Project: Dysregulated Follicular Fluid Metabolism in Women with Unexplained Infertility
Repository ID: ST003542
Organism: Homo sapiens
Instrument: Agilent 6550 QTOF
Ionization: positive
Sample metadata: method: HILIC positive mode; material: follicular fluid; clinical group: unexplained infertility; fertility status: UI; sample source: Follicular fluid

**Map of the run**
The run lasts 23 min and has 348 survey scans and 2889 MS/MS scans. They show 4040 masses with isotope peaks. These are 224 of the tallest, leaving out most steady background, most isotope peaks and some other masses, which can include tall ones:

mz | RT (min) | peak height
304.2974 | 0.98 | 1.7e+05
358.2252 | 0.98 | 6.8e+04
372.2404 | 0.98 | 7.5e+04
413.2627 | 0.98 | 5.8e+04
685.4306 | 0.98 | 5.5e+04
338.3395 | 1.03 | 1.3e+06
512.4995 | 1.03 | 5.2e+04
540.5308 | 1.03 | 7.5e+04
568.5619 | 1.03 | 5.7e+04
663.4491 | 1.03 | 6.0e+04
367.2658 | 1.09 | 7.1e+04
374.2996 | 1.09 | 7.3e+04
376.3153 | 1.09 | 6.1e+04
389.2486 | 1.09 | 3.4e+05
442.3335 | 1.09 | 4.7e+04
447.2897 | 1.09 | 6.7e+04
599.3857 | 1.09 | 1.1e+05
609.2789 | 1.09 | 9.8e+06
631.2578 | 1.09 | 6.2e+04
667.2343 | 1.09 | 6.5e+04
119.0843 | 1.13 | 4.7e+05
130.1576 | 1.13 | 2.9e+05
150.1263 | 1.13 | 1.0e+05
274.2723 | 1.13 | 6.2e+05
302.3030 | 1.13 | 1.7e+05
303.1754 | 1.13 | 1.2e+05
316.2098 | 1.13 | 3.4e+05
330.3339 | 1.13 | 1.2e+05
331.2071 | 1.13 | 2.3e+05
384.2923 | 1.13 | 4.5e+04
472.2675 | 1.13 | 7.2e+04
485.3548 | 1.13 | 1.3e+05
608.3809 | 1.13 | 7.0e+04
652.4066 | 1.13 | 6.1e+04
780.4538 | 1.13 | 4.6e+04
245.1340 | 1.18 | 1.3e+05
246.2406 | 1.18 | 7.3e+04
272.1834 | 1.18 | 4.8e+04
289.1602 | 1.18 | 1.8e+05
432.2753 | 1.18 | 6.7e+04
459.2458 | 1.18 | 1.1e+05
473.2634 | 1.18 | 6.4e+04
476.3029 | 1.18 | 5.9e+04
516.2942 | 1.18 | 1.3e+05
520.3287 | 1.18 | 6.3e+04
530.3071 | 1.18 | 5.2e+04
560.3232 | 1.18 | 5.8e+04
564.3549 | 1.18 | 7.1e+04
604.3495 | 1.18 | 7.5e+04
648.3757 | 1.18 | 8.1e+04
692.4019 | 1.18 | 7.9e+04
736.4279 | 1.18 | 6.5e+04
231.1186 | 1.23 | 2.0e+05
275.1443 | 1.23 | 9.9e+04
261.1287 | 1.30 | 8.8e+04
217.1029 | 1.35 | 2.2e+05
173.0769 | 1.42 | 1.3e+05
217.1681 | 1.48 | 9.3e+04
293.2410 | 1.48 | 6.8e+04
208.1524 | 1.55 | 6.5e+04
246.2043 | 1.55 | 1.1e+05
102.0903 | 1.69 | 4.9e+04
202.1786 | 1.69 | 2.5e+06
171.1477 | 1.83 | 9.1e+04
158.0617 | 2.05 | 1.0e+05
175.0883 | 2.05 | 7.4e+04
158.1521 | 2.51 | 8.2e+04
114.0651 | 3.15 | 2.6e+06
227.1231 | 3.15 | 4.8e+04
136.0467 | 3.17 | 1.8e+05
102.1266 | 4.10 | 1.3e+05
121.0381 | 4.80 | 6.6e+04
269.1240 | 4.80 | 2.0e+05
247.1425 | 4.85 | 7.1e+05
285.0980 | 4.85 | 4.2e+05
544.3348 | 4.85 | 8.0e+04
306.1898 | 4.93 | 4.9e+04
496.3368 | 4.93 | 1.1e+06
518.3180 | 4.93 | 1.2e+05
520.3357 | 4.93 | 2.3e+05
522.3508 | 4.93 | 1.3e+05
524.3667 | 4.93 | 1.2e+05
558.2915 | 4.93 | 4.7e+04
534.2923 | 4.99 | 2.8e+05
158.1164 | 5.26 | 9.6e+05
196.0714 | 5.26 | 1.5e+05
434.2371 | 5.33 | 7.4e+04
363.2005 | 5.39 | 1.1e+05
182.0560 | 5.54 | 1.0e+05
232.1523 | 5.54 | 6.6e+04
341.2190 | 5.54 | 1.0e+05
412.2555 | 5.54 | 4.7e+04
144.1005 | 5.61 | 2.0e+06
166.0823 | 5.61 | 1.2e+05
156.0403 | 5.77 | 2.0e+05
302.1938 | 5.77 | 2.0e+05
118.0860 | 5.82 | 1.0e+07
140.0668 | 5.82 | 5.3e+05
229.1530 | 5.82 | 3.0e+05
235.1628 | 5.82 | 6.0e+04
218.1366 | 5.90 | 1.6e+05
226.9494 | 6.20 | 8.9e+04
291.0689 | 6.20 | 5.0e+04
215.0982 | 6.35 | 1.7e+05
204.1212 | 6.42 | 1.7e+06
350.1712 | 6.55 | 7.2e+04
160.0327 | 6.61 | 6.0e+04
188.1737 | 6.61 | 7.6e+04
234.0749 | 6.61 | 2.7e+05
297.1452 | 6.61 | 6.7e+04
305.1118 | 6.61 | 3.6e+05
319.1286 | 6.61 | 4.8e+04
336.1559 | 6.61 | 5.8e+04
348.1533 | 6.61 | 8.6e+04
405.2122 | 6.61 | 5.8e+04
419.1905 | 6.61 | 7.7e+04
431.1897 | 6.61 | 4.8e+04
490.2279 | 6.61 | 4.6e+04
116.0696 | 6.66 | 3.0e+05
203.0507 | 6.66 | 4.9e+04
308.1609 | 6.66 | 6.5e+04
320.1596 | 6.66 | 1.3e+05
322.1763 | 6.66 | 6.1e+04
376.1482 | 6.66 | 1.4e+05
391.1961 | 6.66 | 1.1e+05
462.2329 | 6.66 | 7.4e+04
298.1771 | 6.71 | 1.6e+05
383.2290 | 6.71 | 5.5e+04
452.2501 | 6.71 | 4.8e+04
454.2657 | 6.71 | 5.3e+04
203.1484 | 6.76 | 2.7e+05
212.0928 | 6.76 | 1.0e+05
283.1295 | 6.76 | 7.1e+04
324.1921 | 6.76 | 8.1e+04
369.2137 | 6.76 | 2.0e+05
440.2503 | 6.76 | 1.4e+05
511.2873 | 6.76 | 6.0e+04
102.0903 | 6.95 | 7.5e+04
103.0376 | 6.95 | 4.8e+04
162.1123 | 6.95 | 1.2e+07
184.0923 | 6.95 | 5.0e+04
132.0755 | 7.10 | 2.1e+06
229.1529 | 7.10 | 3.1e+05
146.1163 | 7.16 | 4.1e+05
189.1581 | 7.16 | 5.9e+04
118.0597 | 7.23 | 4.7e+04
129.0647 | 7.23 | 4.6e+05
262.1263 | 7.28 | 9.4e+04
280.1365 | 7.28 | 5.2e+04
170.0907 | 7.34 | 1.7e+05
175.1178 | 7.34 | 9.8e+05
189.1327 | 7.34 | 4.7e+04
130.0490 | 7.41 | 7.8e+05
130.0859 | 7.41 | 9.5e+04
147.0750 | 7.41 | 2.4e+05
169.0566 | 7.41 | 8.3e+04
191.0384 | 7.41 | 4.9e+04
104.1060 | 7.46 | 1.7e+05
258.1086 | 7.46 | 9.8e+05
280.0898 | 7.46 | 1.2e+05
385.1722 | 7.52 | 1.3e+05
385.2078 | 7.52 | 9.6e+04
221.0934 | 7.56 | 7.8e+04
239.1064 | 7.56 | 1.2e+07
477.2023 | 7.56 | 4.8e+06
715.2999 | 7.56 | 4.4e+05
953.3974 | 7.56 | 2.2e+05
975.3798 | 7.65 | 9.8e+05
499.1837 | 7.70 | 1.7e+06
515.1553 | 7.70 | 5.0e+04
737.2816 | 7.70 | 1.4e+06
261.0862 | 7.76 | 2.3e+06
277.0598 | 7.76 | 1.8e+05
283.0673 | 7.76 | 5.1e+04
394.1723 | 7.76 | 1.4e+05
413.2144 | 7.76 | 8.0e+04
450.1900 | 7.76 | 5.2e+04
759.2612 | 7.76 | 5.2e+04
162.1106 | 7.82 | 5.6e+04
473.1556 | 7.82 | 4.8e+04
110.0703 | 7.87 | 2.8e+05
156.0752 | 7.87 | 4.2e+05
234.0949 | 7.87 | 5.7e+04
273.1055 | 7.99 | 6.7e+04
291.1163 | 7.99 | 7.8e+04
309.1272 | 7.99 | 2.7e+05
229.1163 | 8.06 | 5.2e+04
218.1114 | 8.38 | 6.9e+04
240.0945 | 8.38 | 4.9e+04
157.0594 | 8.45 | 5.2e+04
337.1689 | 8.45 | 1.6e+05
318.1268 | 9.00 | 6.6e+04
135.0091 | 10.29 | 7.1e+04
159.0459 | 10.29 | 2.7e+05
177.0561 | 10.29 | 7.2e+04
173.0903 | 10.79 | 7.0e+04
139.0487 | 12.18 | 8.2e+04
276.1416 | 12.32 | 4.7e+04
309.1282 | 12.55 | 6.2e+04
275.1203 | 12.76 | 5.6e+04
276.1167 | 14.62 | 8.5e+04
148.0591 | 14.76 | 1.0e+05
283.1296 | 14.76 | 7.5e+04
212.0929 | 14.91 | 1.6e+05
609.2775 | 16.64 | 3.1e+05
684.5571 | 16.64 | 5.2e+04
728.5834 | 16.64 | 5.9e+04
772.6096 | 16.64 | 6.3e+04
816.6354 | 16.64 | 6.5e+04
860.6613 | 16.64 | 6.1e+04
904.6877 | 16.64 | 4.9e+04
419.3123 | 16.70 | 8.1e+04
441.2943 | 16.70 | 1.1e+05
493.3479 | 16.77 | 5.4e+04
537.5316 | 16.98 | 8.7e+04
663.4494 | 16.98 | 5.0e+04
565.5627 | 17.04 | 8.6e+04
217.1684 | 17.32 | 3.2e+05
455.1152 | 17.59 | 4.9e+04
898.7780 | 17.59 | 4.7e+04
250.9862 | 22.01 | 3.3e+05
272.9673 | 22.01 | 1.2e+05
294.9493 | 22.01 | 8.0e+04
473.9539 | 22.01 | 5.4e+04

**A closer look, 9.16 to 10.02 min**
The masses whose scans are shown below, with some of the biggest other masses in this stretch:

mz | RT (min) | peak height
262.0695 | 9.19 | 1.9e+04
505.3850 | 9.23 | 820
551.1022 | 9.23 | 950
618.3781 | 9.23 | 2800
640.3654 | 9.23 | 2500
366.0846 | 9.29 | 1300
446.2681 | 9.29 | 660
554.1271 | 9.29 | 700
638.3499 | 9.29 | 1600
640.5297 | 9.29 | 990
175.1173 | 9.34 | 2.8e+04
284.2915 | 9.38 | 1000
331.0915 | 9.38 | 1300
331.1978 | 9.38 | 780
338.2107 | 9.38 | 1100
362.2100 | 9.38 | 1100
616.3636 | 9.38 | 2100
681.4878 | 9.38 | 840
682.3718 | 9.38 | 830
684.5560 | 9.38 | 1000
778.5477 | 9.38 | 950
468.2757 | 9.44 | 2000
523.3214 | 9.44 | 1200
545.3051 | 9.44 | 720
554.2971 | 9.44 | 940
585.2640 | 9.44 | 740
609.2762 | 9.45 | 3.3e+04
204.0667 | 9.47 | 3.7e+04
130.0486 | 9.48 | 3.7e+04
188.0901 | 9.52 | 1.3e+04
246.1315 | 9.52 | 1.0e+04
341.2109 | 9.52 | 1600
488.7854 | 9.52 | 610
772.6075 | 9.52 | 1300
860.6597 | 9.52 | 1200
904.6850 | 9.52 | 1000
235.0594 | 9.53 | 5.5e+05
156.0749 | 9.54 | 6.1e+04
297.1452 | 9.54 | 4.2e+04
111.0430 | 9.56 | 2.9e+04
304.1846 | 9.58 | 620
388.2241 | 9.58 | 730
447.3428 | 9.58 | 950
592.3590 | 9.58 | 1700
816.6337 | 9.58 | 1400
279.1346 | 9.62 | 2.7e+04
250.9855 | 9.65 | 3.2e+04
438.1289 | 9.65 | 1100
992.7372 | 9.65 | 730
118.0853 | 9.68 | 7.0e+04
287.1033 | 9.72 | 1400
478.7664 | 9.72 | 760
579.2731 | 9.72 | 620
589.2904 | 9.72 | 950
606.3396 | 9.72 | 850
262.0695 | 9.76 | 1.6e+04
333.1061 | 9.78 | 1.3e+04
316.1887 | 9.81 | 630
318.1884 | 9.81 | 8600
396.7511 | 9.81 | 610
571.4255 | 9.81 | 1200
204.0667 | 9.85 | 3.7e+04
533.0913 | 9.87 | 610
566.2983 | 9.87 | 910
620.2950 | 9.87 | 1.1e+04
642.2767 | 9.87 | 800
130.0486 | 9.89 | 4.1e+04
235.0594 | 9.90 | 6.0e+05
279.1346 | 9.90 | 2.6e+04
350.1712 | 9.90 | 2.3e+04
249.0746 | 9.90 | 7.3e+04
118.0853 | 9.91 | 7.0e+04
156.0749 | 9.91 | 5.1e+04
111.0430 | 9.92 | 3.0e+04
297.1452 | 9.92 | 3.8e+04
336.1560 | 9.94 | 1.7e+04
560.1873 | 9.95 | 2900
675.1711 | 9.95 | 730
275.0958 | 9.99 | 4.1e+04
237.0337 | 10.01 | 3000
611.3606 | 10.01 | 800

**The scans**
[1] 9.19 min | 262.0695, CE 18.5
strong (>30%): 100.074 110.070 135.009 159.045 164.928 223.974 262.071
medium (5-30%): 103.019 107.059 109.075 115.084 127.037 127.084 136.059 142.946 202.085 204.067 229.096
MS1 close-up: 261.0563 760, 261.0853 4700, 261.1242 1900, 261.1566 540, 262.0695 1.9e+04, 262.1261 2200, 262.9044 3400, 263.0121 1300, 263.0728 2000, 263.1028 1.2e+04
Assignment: Low-mass fragments fit 110.070 C5H8N3+, 109.075 C6H9N2+, 107.059 C6H7N2+. Commonly read as 110.070 (histidine immonium), though other structures fit.

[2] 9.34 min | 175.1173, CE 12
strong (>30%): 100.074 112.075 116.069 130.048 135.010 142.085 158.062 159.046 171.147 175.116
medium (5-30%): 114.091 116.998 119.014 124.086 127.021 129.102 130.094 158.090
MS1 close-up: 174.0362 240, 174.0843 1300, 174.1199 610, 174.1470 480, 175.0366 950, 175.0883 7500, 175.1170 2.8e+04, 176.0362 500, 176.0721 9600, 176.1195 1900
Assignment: Best ion formula, uncertain: C6H15N4O2+. This scan alone may not settle the call.

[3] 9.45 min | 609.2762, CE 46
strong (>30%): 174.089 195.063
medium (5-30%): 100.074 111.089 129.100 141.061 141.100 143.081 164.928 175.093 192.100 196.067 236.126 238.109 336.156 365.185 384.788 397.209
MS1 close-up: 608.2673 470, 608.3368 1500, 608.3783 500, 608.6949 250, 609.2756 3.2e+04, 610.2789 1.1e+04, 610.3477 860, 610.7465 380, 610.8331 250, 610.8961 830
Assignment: Level 3: C33H40N2O9 | [M+H]+ | Reserpine or isomer | COC(=O)C1C2CC3c4[nH]c5cc(OC)ccc5c4CCN3CC2CC(OC(=O)c2cc(OC)c(OC)c(OC)c2)C1OC. Class: Alkaloids and derivatives > Yohimbine alkaloids.
Annotated peaks: 397.209 C23H29N2O4+; 365.185 C22H25N2O3+; 336.156 C21H22NO3+; 236.126 C13H18NO3+; 195.063 C10H11O4+; 192.100 C11H14NO2+; 174.089 C11H12NO+

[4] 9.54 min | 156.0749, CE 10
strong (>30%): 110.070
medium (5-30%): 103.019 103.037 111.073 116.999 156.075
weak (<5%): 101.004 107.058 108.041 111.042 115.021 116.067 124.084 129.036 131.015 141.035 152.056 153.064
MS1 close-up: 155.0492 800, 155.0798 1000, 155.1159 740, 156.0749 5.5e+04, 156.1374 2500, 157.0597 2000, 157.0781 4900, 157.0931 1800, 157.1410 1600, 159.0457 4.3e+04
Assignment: histidine, NC(Cc1c[nH]cn1)C(=O)O; C6H9N3O2, [M+H]+. No standard was run. Estimated probability 0.91. Class: Carboxylic acids and derivatives.
Structure candidates for C6H9N3O2 [M+H]+, most likely first: histidine, NC(Cc1c[nH]cn1)C(=O)O: 91%; not listed: 9%
Annotated peaks: 156.075 C6H10N3O2+ precursor; 110.070 C5H8N3+ histidine immonium

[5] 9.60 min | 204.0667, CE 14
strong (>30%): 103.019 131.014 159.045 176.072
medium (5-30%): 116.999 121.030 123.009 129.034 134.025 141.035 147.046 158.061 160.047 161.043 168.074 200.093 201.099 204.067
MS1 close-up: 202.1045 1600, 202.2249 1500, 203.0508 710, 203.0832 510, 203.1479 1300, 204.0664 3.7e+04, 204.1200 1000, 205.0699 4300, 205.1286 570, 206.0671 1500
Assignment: Losses from the precursor: CO to 176.072, CH3NO to 159.045, CH2O2 to 158.061.

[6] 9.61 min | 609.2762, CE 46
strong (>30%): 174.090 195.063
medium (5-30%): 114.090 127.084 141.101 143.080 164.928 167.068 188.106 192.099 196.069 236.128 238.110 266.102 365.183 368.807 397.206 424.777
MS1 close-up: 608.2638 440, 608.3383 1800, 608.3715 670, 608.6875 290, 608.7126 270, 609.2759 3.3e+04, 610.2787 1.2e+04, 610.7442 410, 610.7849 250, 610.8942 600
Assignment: Tentatively Reserpine, COC(=O)C1C2CC3c4[nH]c5cc(OC)ccc5c4CCN3CC2CC(OC(=O)c2cc(OC)c(OC)c(OC)c2)C1OC (C33H40N2O9, [M+H]+). Estimated probability 0.62.
Structure candidates for C33H40N2O9 [M+H]+, most likely first: Reserpine, COC(=O)C1C2CC3c4[nH]c5cc(OC)ccc5c4CCN3CC2CC(OC(=O)c2cc(OC)c(OC)c(OC)c2)C1OC: 62%; Methoserpidine, COC(=O)C1C2CC3c4[nH]c5ccc(OC)cc5c4CCN3CC2CC(OC(=O)c2cc(OC)c(OC)c(OC)c2)C1OC: 12%; not listed: 26%
Annotated peaks: 365.183 C22H25N2O3+; 266.102 C16H14N2O2+•; 195.063 C10H11O4+; 188.106 C12H14NO+; 174.090 C11H12NO+; 143.080 C6H11N2O2+; 141.101 C7H13N2O+; 114.090 C6H12NO+

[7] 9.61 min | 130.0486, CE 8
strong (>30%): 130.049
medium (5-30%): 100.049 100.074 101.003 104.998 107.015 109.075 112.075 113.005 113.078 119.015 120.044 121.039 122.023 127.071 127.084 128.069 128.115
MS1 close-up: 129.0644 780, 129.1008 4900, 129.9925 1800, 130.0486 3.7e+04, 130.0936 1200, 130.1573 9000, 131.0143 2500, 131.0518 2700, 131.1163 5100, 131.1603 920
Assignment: Best ion formula, uncertain: C5H8NO3+.

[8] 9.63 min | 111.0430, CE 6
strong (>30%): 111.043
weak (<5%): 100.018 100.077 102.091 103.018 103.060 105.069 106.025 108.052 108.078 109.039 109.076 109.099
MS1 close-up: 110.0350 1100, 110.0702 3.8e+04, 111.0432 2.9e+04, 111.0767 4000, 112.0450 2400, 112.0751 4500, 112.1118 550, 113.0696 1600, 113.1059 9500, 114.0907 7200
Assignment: Unknown.

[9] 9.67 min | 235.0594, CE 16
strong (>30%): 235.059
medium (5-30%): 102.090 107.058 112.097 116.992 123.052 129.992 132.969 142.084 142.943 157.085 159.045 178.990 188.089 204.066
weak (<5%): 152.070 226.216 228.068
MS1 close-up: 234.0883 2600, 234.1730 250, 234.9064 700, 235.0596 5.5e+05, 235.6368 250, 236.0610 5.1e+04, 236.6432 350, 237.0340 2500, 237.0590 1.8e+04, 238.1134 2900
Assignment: Low-mass fragments fit 157.085 C8H13O3+.

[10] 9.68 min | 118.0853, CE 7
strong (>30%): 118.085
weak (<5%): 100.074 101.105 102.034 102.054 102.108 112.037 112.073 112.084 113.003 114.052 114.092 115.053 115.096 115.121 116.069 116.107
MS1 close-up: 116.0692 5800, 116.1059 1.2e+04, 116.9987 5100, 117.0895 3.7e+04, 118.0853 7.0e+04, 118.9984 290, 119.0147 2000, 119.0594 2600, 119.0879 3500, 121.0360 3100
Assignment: Composition C5H12NO2+; not identified further.

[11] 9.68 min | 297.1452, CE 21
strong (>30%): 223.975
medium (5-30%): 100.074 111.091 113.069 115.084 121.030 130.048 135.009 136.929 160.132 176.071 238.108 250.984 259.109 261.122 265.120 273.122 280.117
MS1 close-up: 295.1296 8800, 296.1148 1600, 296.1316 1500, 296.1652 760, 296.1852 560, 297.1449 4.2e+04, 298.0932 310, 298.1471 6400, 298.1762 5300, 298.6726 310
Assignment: Losses from the precursor: CH4O to 265.120. Low-mass fragments fit 160.132 C8H18NO2+, 111.091 C6H11N2+.

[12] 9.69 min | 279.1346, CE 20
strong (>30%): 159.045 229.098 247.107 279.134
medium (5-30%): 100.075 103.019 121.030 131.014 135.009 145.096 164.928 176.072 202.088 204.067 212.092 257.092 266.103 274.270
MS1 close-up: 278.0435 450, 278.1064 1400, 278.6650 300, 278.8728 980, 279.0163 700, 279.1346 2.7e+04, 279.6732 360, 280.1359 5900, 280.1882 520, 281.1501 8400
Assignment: Losses from the precursor: CH4O to 247.107. Low-mass fragments fit 145.096 C6H13N2O2+.

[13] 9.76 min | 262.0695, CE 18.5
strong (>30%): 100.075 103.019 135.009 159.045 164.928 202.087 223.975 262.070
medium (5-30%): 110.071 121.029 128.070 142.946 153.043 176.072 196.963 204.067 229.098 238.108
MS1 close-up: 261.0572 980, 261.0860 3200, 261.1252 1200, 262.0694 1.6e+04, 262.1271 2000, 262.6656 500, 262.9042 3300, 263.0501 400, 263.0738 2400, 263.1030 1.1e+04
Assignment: Low-mass fragments fit 128.070 C6H10NO2+.

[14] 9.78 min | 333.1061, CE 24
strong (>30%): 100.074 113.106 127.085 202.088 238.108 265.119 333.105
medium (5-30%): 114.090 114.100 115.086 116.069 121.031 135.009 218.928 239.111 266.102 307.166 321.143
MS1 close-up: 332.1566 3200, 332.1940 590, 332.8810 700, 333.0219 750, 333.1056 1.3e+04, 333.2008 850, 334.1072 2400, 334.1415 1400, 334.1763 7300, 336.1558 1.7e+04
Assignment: Low-mass fragments fit 116.069 C5H10NO2+, 115.086 C5H11N2O+, 113.106 C6H13N2+.

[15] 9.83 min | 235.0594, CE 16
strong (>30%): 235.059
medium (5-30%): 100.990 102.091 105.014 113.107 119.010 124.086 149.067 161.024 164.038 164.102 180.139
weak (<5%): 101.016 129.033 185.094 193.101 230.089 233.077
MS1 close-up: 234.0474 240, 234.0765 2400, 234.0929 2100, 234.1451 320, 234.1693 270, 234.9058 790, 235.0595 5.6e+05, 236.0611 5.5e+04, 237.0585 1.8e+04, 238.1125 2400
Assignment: Low-mass fragments fit 124.086 C6H10N3+.

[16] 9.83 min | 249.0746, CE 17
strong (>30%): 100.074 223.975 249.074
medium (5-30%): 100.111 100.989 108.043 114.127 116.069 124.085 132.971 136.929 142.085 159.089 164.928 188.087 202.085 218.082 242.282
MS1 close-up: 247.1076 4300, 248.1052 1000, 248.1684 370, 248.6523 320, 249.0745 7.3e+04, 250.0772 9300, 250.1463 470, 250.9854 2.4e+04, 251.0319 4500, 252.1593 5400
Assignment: Low-mass fragments fit 142.085 C7H12NO2+, 124.085 C6H10N3+, 116.069 C5H10NO2+, 100.111 C6H14N+.

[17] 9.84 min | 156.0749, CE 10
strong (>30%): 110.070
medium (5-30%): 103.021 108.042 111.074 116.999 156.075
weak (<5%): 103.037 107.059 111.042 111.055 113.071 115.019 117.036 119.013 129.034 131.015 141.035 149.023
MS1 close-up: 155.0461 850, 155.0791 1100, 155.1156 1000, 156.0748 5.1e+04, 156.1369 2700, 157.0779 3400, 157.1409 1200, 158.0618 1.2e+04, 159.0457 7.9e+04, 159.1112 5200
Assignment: Likely histidine, NC(Cc1c[nH]cn1)C(=O)O (C6H9N3O2, [M+H]+). Estimated probability 0.90. Class: Carboxylic acids and derivatives.
Structure candidates for C6H9N3O2 [M+H]+, most likely first: histidine, NC(Cc1c[nH]cn1)C(=O)O: 90%; not listed: 10%
Annotated peaks: 156.075 C6H10N3O2+ precursor; 110.070 C5H8N3+ histidine immonium

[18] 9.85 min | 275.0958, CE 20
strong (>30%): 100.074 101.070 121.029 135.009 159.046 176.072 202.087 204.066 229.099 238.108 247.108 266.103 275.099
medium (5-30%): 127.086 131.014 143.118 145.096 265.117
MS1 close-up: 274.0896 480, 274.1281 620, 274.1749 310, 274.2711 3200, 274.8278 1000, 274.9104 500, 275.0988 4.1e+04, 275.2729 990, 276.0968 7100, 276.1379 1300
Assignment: Low-mass fragments fit 145.096 C6H13N2O2+, 101.070 C4H9N2O+.

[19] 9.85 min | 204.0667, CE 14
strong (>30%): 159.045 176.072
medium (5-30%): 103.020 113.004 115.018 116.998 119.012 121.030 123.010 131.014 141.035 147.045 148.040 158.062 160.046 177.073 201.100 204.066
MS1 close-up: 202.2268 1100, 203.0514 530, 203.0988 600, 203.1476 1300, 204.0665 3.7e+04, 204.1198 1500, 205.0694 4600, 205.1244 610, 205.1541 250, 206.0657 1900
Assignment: Losses from the precursor: CO to 176.072, CH3NO to 159.045. Ranked ion formulas (unconfirmed): C8H14NO3S+, score 0.73. Under C8H14NO3S+: assigned product ions: 176.072 C7H14NO2S+, 159.045 C7H11O2S+, 158.062 C7H12NOS+, 141.035 C7H9OS+, 123.010 C3H7O3S+, 121.030 C4H9O2S+, 103.020 C4H7OS+.

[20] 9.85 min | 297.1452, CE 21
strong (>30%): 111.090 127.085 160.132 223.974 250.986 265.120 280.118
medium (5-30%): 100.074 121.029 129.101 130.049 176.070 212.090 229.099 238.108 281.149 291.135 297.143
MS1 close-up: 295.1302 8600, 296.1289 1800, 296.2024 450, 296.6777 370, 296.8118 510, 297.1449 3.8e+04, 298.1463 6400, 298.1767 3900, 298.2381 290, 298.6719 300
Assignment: Losses from the precursor: NH3 to 280.118, CH4O to 265.120. Low-mass fragments fit 130.049 C5H8NO3+, 111.090 C6H11N2+.

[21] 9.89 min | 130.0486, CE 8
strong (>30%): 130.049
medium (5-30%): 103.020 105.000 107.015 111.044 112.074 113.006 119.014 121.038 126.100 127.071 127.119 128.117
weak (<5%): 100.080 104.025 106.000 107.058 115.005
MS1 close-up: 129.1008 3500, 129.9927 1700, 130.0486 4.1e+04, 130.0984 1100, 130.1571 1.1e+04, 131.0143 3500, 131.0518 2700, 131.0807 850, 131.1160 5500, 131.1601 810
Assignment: Best ion formula, uncertain: C5H8NO3+.

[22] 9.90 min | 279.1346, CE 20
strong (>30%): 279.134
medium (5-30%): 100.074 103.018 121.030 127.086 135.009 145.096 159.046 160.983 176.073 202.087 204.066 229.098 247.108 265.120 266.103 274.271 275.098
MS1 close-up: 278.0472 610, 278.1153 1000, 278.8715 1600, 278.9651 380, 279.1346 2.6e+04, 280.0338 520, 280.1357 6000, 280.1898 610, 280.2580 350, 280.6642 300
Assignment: Losses from the precursor: CH4O to 247.108. Ranked ion formulas (unconfirmed): C11H23N2O4S+, score 0.72. If right, neutral C11H22N2O4S, [M+H]+. Under C11H23N2O4S+: assigned ions: 265.120 C10H21N2O4S+, 247.108 C10H19N2O3S+, 229.098 C10H17N2O2S+, 204.066 C8H14NO3S+, 202.087 C9H16NO2S+, 176.073 C7H14NO2S+, 159.046 C7H11O2S+, 145.096 C6H13N2O2+, 127.086 C6H11N2O+, 121.030 C4H9O2S+, 100.074 C5H10NO+.

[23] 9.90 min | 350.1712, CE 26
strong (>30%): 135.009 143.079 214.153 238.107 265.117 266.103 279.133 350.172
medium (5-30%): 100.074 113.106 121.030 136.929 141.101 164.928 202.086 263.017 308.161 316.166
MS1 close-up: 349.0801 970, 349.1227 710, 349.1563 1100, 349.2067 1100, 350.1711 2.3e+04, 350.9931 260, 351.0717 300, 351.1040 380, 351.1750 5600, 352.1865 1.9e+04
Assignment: Losses from the precursor: C2H2O to 308.161. Low-mass fragments fit 113.106 C6H13N2+.

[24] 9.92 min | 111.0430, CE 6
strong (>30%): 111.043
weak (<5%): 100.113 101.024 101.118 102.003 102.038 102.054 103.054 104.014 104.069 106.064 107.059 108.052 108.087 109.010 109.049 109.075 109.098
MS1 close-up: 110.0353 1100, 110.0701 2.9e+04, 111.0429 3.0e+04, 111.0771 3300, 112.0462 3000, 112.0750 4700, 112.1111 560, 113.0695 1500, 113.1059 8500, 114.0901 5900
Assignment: Best ion formula, uncertain: C6H7O2+. May be an in-source fragment.

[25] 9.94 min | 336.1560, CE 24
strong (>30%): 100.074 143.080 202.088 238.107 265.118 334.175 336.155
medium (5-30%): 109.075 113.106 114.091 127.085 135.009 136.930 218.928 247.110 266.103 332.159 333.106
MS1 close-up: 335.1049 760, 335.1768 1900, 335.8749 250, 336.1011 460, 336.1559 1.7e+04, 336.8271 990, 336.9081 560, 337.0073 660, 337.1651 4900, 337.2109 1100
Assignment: Low-mass fragments fit 143.080 C6H11N2O2+, 114.091 C6H12NO+, 113.106 C6H13N2+, 109.075 C6H9N2+.

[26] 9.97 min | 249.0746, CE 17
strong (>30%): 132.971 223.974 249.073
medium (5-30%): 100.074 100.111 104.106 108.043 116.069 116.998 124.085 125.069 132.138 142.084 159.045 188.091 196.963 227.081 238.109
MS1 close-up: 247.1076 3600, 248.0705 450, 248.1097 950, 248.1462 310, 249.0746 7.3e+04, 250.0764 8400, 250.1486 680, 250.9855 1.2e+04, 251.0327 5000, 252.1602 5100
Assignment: Low-mass fragments fit 124.085 C6H10N3+, 116.069 C5H10NO2+, 104.106 C5H14NO+, 100.111 C6H14N+. Commonly read as 104.106 (choline), though other structures fit.

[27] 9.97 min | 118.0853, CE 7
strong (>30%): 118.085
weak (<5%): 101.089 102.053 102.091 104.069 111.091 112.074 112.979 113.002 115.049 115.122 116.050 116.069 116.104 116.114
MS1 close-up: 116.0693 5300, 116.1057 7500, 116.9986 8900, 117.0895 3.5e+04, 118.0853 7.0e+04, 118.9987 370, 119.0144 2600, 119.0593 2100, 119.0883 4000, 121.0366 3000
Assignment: Composition C5H12NO2+; not identified further.

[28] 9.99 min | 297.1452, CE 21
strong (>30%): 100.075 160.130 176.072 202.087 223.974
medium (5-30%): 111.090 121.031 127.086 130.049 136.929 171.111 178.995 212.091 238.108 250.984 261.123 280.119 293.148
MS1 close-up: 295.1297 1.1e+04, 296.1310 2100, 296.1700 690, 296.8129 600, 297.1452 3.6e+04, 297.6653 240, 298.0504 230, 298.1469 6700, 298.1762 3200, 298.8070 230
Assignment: Losses from the precursor: NH3 to 280.119, 2 H2O to 261.123. Low-mass fragments fit 130.049 C5H8NO3+, 127.086 C6H11N2O+, 111.090 C6H11N2+, 100.075 C5H10NO+.

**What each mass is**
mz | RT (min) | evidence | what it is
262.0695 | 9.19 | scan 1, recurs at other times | no label (perhaps background, or a peak's tail)
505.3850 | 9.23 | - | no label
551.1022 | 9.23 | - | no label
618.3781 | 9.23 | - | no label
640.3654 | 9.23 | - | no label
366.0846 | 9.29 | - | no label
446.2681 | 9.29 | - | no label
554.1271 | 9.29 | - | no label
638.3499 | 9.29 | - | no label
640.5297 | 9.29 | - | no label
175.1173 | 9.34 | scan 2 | tentatively C6H15N4O2+
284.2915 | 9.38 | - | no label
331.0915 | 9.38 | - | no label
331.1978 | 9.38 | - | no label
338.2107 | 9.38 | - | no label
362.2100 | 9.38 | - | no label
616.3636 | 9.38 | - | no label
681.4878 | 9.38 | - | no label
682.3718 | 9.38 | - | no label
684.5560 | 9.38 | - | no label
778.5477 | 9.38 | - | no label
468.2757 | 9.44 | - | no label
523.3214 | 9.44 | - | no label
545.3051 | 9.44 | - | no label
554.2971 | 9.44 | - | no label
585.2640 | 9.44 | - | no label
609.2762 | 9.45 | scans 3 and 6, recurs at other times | tentatively Reserpine or an isomer, C33H40N2O9 [M+H]+, often an added standard (perhaps background, or a peak's tail)
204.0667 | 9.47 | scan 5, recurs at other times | no label (perhaps background, or a peak's tail)
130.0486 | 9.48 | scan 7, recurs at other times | tentatively C5H8NO3+ (perhaps background, or a peak's tail)
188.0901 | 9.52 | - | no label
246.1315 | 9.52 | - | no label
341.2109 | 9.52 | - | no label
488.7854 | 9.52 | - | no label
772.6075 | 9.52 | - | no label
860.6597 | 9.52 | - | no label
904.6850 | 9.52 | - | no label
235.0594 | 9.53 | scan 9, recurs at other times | no label (perhaps background, or a peak's tail)
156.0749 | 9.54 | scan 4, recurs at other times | histidine, C6H9N3O2 [M+H]+ (perhaps background, or a peak's tail)
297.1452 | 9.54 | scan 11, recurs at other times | no label (perhaps background, or a peak's tail)
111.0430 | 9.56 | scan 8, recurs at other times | no label (perhaps background, or a peak's tail)
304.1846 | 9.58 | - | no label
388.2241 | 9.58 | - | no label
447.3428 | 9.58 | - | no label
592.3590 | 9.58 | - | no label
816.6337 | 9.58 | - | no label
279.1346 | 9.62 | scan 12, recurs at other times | no label (perhaps background, or a peak's tail)
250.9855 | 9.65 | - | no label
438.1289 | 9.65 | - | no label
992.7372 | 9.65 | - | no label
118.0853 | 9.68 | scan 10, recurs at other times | probably C5H12NO2+ (perhaps background, or a peak's tail)
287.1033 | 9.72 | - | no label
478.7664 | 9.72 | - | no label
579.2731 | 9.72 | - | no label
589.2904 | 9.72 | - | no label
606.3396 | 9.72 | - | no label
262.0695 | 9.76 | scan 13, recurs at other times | no label (perhaps background, or a peak's tail)
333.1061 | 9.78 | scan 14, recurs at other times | no label (perhaps background, or a peak's tail)
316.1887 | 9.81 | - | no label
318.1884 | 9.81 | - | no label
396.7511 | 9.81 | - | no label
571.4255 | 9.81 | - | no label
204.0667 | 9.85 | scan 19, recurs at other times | no label (perhaps background, or a peak's tail)
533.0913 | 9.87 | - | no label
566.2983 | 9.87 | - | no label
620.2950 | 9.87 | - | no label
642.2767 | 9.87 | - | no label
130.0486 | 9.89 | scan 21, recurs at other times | tentatively C5H8NO3+ (perhaps background, or a peak's tail)
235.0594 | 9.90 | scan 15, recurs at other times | no label (perhaps background, or a peak's tail)
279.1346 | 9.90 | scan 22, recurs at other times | no label (perhaps background, or a peak's tail)
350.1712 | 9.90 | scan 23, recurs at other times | no label (perhaps background, or a peak's tail)
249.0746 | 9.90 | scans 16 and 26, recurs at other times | no label (perhaps background, or a peak's tail)
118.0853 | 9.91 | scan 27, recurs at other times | probably C5H12NO2+ (perhaps background, or a peak's tail)
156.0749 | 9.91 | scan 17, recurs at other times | likely histidine, C6H9N3O2 [M+H]+ (perhaps background, or a peak's tail)
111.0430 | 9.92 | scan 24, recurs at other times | tentatively C6H7O2+ (perhaps background, or a peak's tail)
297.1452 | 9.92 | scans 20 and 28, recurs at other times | no label (perhaps background, or a peak's tail)
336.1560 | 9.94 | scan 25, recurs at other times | no label (perhaps background, or a peak's tail)
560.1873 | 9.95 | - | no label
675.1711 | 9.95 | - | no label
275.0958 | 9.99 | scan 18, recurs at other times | no label (perhaps background, or a peak's tail)
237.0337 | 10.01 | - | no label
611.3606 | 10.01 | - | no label